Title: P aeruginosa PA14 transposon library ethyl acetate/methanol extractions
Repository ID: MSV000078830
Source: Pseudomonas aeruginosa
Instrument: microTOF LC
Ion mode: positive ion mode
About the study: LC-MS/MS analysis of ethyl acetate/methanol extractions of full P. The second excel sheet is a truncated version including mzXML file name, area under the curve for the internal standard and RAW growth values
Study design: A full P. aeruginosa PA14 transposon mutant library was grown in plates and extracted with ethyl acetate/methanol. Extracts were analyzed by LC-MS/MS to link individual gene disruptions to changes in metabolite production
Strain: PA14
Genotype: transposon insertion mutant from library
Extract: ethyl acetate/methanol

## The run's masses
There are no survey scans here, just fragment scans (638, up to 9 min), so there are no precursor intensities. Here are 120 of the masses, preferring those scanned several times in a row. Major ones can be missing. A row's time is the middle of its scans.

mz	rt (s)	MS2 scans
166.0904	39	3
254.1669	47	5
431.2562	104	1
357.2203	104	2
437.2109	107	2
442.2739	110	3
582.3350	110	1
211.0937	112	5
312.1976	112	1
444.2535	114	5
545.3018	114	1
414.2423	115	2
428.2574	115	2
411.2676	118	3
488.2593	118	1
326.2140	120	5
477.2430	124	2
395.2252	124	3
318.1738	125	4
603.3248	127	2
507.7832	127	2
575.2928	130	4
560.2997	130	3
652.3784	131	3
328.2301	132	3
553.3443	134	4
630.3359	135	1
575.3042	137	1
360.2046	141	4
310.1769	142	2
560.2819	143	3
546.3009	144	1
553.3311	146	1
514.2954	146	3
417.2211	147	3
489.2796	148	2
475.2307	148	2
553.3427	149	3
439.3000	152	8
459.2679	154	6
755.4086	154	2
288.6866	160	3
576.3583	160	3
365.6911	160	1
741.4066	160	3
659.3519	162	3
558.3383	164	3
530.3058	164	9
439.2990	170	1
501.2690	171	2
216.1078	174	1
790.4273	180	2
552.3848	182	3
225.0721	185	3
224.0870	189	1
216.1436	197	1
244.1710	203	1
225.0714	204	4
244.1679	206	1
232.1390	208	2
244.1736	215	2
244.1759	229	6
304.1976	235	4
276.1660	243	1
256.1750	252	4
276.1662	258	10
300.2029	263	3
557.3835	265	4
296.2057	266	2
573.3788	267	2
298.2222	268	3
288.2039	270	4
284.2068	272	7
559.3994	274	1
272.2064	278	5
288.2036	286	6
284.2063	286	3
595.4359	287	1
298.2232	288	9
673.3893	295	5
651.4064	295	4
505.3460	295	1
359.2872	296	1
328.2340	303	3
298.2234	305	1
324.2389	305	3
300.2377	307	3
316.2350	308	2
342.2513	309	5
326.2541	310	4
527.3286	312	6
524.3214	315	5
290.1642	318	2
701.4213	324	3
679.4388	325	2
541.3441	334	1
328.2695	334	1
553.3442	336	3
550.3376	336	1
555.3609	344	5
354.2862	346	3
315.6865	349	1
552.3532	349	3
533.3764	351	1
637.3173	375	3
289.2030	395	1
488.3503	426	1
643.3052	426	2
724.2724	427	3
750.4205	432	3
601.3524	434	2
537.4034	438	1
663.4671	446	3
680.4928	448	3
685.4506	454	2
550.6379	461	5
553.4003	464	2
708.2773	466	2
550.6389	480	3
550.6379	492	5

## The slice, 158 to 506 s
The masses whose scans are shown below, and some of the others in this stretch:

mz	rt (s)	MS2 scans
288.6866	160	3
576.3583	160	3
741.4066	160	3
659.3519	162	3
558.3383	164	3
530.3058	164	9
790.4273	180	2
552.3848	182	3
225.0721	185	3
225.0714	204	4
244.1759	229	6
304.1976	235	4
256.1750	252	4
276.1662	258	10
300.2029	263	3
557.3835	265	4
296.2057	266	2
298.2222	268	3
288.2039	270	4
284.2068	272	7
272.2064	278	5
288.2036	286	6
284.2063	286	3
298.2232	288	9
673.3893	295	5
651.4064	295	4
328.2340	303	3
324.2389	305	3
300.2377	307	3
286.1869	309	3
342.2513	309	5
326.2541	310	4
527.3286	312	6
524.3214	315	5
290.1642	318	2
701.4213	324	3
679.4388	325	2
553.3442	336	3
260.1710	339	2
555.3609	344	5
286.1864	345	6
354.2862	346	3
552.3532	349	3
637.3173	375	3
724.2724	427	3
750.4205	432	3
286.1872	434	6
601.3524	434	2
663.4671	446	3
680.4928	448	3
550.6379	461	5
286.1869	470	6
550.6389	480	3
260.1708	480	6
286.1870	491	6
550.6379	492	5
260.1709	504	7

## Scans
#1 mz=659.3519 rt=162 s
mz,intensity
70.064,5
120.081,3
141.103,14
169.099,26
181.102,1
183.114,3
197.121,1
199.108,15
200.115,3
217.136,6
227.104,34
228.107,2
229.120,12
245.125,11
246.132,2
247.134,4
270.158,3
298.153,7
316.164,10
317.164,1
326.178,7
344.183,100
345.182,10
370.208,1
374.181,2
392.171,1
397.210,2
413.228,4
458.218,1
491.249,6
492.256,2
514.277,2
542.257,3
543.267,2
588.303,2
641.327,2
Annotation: C32H47N6O9+; most likely C32H46N6O9 as [M+H]+. No structure assigned. Likely class: Carboxylic acids and derivatives.
Chance of each structure for C32H46N6O9 [M+H]+: CC(N)C(=O)N1CCCC1C(=O)NC(Cc1ccccc1)C(=O)N1CCCC1C(=O)NC(CCC(=O)O)C(=O)NC(C(=O)O)C(C)C (in silico), p=0.22 | not listed, p=0.78
Peak assignments: 70.064 C4H8N+ | 141.103 C7H13N2O+ | 169.099 C13H13+ | 199.108 C9H15N2O3+ | 217.136 C13H17N2O+ | 245.125 C9H17N4O4+

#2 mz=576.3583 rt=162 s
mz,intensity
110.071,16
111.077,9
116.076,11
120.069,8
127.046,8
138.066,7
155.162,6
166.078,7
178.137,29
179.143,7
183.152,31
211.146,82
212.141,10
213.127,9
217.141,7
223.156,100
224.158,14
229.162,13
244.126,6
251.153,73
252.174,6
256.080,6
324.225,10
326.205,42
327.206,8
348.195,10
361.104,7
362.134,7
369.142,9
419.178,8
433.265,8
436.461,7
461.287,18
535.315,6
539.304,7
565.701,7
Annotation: C28H46N7O6+; most likely C28H45N7O6 as [M+H]+. No structure assigned. Likely class: Polypeptides.
Peak assignments: 110.071 C5H8N3+ | 138.066 C6H8N3O+ | 213.127 C15H17O+ | 217.141 C7H17N6O2+ | 244.126 C5H18N5O6+ | 252.174 C18H22N+ | 362.134 C17H20N3O6+

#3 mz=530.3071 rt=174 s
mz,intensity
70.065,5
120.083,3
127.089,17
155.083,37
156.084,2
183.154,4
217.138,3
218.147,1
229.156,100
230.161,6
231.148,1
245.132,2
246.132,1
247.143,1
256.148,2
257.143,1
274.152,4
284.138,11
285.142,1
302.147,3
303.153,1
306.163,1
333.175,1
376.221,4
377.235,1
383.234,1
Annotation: C27H40N5O6+; most likely C27H39N5O6 as [M+H]+. No structure assigned.
Chance of each structure for C27H39N5O6 [M+H]+: CCC(C)C(NC(=O)C1CCCN1C(=O)C(Cc1ccccc1)NC(=O)C1CCCN1C(=O)CN)C(=O)O, p=0.49 | CC(C)CC(NC(=O)C1CCCN1C(=O)C(Cc1ccccc1)NC(=O)C1CCCN1C(=O)CN)C(=O)O, p=0.21 | not listed, p=0.30
Peak assignments: 70.065 C4H8N+ | 155.083 C7H11N2O2+ | 229.156 C11H21N2O3+

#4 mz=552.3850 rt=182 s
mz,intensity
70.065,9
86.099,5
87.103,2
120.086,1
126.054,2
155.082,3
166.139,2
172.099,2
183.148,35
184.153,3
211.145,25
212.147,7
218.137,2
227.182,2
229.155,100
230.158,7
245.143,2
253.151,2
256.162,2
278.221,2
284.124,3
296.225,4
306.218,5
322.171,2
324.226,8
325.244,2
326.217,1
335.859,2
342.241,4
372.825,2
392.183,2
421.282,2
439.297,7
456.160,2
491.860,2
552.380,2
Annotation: C28H50N5O6+; most likely C28H49N5O6 as [M+H]+. No structure assigned.
Chance of each structure for C28H49N5O6 [M+H]+: CC(C)CC(N)C(=O)N1CCCC1C(=O)NC(CC(C)C)C(=O)N1CCCC1C(=O)NC(CC(C)C)C(=O)O, p=0.33 | CCC(C)C(N)C(=O)N1CCCC1C(=O)NC(C(=O)N1CCCC1C(=O)NC(C(=O)O)C(C)CC)C(C)CC (in silico), p=0.10 | not listed, p=0.57
Peak assignments: 70.065 C4H8N+ | 211.145 C11H19N2O2+ | 229.155 C11H21N2O3+ | 306.218 C17H28N3O2+ | 552.380 C28H50N5O6+ precursor

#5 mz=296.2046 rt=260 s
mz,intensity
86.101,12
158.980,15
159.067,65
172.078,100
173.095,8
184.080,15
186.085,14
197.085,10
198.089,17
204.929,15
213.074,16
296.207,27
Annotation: Ion formula C20H26NO+; adduct and structure open. Likely class: Quinolines and derivatives.
Peak assignments: 172.078 C11H10NO+ | 173.095 C12H13O+

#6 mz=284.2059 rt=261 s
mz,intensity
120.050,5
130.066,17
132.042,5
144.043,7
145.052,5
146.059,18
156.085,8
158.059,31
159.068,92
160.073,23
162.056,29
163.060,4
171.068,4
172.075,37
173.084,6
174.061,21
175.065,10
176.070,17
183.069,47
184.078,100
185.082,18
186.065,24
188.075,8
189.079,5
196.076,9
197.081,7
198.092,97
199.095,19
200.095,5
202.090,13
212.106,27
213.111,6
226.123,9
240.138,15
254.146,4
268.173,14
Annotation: Reads as calcium adduct ion (CaC15H32O2+). A better scan would help confirm this.

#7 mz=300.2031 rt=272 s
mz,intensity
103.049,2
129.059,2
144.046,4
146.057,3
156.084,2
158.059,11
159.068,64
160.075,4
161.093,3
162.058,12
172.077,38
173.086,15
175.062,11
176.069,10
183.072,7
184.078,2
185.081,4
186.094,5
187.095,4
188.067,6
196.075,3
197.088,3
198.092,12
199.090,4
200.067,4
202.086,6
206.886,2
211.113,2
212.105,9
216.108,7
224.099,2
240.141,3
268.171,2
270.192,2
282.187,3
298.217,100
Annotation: Reads as calcium adduct ion (CaC18H30N+).

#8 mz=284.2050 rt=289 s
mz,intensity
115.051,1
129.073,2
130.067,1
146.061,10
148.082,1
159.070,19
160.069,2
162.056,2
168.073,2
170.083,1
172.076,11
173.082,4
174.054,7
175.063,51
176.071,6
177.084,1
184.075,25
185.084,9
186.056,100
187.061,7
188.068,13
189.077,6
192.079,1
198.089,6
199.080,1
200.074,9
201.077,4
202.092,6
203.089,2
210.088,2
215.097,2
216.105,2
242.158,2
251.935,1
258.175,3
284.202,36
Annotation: Ion formula probably C19H26NO+. A better scan would help confirm this. Some main peaks are unassigned, so the spectrum may be mixed.

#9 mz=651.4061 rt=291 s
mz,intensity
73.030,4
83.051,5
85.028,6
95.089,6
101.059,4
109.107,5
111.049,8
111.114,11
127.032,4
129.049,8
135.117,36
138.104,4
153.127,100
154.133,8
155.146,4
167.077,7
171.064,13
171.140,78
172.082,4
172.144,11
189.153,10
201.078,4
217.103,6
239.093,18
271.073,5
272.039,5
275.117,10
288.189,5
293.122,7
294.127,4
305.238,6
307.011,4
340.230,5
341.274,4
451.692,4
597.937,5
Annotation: C32H59O13+; most likely C32H58O13 as [M+H]+. No structure assigned. Likely class: Fatty Acyls.
Chance of each structure for C32H58O13 [M+H]+: Rha-Rha-C10-C10, CCCCCCCC(CC(=O)O)OC(=O)CC(CCCCCCC)OC1OC(C)C(O)C(O)C1OC1OC(C)C(O)C(O)C1O, p=0.50 | CCCCCCCC(CC(=O)O)OC(=O)CC(CCCCCCC)OC1OC(C)C(O)C(OC2OC(C)C(O)C(O)C2O)C1O, p=0.08 | not listed, p=0.42
Peak assignments: 83.051 C5H7O+ | 85.028 C4H5O2+ | 101.059 C5H9O2+ | 135.117 C10H15+ | 153.127 C10H17O+ | 171.064 C8H11O4+ | 217.103 C17H13+ | 239.093 C12H15O5+ | 271.073 C19H11O2+ | 293.122 C12H21O8+

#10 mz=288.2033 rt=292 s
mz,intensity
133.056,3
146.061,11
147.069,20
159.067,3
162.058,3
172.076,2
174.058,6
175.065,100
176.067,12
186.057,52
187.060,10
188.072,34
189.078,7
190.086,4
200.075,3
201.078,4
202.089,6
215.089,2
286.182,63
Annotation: Reads as calcium adduct ion (CaC17H30N+).

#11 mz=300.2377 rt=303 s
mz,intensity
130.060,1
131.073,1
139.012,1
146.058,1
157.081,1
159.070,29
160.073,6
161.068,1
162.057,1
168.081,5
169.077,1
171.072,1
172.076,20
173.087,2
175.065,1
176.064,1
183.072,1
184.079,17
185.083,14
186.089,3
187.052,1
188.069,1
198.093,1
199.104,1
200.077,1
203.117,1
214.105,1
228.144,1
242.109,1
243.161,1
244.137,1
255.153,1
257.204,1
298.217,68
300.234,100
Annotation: Ion formula C20H30NO+; adduct and structure open.

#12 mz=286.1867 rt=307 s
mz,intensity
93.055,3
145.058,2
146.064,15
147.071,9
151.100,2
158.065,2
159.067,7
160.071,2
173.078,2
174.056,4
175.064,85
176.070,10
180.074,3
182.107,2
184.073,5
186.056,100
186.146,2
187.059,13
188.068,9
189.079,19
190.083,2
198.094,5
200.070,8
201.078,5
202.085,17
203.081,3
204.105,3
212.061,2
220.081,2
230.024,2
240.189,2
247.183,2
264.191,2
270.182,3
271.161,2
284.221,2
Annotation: Reads as calcium adduct ion (CaC15H29NNa+).

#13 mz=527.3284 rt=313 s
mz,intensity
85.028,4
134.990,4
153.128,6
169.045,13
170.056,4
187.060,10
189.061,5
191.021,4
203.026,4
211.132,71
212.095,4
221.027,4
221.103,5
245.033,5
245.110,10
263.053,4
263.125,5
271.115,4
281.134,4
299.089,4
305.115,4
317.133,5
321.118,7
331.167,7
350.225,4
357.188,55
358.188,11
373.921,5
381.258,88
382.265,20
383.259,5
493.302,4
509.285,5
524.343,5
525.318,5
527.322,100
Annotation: [M+Na]+ of C26H48O9; a weak lead is Rha-C10-C10, CCCCCCCC(CC(=O)O)OC(=O)CC(CCCCCCC)OC1OC(C)C(O)C(O)C1O or something close to it.
Peak assignments: 153.128 C10H17O+ | 187.060 C8H11O5+ | 191.021 C6H7O7+ | 221.103 C9H17O6+ | 381.258 C20H38NaO5+

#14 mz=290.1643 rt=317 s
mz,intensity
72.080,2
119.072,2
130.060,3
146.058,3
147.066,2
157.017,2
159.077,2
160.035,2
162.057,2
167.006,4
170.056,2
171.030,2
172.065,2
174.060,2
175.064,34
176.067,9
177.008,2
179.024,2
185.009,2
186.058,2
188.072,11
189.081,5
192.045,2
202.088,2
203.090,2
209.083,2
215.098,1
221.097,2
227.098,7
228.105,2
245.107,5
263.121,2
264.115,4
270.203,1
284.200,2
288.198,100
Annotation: Ion formula probably C14H20N5O2+. Some main peaks are unassigned, so the spectrum may be mixed.

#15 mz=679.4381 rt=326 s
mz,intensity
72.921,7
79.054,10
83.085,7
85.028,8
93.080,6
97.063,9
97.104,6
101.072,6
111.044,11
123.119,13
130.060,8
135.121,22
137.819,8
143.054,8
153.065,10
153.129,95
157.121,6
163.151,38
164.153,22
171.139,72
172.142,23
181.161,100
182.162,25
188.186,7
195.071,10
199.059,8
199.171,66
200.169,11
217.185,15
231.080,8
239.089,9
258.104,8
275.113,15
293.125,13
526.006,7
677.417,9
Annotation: Ion formula C34H63O13+; adduct and structure open.
Peak assignments: 79.054 C6H7+ | 83.085 C6H11+ | 85.028 C4H5O2+ | 97.063 C6H9O+ | 111.044 C6H7O2+ | 153.129 C10H17O+ | 157.121 C9H17O2+ | 171.139 C10H19O2+ | 199.059 C9H11O5+ | 199.171 C12H23O2+ | 231.080 C17H11O+ | 239.089 C12H15O5+ | 275.113 C12H19O7+ | 293.125 C12H21O8+

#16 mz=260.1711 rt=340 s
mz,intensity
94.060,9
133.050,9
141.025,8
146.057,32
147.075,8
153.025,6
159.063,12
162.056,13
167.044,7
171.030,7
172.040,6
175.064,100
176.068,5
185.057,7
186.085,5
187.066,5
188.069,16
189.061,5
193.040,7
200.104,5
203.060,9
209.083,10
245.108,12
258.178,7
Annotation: Reads as calcium adduct ion (CaC15H26N+). A better scan would help confirm this.

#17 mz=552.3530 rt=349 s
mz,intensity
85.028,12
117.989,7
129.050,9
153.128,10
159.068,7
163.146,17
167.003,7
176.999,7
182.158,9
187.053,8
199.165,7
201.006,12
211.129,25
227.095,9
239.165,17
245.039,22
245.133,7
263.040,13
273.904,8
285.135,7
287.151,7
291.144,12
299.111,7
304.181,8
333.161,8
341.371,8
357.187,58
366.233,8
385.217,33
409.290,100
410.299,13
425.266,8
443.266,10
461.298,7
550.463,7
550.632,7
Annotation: Ion formula probably C30H50NO8+.
Peak assignments: 85.028 C4H5O2+ | 153.128 C10H17O+ | 239.165 C14H23O3+ | 245.133 C19H17+ | 285.135 C14H21O6+ | 291.144 C13H23O7+ | 299.111 C14H19O7+ | 357.187 C18H29O7+ | 385.217 C20H33O7+ | 425.266 C27H37O4+ | 443.266 C23H39O8+

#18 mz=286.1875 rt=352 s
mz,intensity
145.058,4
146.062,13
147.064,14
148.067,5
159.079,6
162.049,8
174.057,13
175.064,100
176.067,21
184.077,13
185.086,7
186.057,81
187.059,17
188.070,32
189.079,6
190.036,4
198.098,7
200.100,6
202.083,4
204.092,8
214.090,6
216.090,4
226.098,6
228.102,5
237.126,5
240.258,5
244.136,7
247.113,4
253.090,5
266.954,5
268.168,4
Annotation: Reads as calcium adduct ion (CaC17H28N+). A better scan would help confirm this.

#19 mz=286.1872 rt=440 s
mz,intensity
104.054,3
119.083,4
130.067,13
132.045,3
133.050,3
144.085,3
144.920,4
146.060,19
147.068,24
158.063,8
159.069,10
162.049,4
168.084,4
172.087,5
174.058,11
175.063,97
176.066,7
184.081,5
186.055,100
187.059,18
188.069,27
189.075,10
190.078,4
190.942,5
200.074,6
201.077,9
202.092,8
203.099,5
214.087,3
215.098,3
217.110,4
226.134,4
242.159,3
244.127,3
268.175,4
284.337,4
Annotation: Reads as calcium adduct ion (CaC15H29NNa+).

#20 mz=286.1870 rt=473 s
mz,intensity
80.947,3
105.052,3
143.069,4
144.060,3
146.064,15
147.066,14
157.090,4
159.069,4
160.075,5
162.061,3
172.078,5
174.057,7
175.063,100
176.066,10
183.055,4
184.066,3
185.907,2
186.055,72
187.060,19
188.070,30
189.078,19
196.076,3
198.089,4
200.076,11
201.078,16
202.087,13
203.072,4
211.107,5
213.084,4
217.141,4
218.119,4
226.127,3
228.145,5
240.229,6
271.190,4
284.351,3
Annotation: Reads as calcium adduct ion (CaC15H29NNa+).

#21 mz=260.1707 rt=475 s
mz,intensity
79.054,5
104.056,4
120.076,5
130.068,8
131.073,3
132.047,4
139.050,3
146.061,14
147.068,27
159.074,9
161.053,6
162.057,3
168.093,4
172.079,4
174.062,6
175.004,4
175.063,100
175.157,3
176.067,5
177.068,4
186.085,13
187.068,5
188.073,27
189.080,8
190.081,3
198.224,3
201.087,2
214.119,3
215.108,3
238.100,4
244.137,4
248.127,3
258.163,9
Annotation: Reads as calcium adduct ion (CaC15H26N+). A better scan would help confirm this.

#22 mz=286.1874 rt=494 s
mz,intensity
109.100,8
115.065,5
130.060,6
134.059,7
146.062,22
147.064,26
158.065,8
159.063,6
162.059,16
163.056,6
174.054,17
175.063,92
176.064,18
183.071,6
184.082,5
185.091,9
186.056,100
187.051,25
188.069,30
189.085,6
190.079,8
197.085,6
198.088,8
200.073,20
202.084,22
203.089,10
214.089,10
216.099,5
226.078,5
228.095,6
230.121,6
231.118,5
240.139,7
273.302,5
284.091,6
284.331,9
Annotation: Reads as calcium adduct ion (CaC17H28N+). A better scan would help confirm this.

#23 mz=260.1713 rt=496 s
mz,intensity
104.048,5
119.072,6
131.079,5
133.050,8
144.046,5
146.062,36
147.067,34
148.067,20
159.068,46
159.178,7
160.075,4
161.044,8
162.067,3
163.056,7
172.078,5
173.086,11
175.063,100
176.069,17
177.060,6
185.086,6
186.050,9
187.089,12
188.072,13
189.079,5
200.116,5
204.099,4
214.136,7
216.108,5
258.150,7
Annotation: Reads as calcium adduct ion (CaC15H26N+).

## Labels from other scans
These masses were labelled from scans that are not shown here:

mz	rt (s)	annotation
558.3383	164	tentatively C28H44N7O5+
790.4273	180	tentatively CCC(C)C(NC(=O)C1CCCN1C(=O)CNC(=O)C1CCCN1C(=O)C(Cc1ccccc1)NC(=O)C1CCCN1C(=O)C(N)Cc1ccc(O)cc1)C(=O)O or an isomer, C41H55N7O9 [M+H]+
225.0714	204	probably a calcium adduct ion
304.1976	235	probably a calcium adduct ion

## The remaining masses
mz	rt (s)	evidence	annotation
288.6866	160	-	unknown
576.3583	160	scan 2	probably C28H45N7O6 [M+H]+
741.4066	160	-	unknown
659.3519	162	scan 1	probably C32H46N6O9 [M+H]+
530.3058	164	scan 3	probably C27H39N5O6 [M+H]+
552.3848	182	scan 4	probably C28H49N5O6 [M+H]+
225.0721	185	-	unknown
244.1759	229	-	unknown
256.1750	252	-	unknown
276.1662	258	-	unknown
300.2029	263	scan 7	probably a calcium adduct ion
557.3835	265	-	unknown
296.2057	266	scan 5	C20H26NO+
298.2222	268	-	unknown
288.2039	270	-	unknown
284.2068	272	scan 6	probably a calcium adduct ion
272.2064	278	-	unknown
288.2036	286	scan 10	probably a calcium adduct ion
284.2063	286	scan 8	tentatively C19H26NO+ (the spectrum may be mixed)
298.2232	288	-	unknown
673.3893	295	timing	probably [M+Na]+ of the molecule that gives 651.4064 (C32H58O13)
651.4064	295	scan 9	probably C32H58O13 [M+H]+
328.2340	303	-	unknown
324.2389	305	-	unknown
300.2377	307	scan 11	probably C20H30NO+
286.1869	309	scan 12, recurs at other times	probably a calcium adduct ion (perhaps background, or a peak's tail)
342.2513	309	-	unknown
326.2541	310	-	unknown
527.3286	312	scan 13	tentatively Rha-C10-C10 or an isomer, C26H48O9 [M+Na]+
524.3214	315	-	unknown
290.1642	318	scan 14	tentatively C14H20N5O2+ (the spectrum may be mixed)
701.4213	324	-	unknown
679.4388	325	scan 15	C34H63O13+
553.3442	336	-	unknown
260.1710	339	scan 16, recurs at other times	probably a calcium adduct ion (perhaps background, or a peak's tail)
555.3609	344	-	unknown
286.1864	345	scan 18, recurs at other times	probably a calcium adduct ion (perhaps background, or a peak's tail)
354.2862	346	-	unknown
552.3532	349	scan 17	tentatively C30H50NO8+
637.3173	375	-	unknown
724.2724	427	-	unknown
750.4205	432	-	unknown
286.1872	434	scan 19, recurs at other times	probably a calcium adduct ion (perhaps background, or a peak's tail)
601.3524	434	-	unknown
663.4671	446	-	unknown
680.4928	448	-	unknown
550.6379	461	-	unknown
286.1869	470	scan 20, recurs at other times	probably a calcium adduct ion (perhaps background, or a peak's tail)
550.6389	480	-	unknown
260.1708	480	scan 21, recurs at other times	probably a calcium adduct ion (perhaps background, or a peak's tail)
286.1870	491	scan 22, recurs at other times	probably a calcium adduct ion (perhaps background, or a peak's tail)
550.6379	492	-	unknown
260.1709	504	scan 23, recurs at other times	probably a calcium adduct ion (perhaps background, or a peak's tail)

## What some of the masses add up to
- At 295 s, 2 masses probably come from one molecule, C32H58O13: 651.4064 [M+H]+ and 673.3893 [M+Na]+.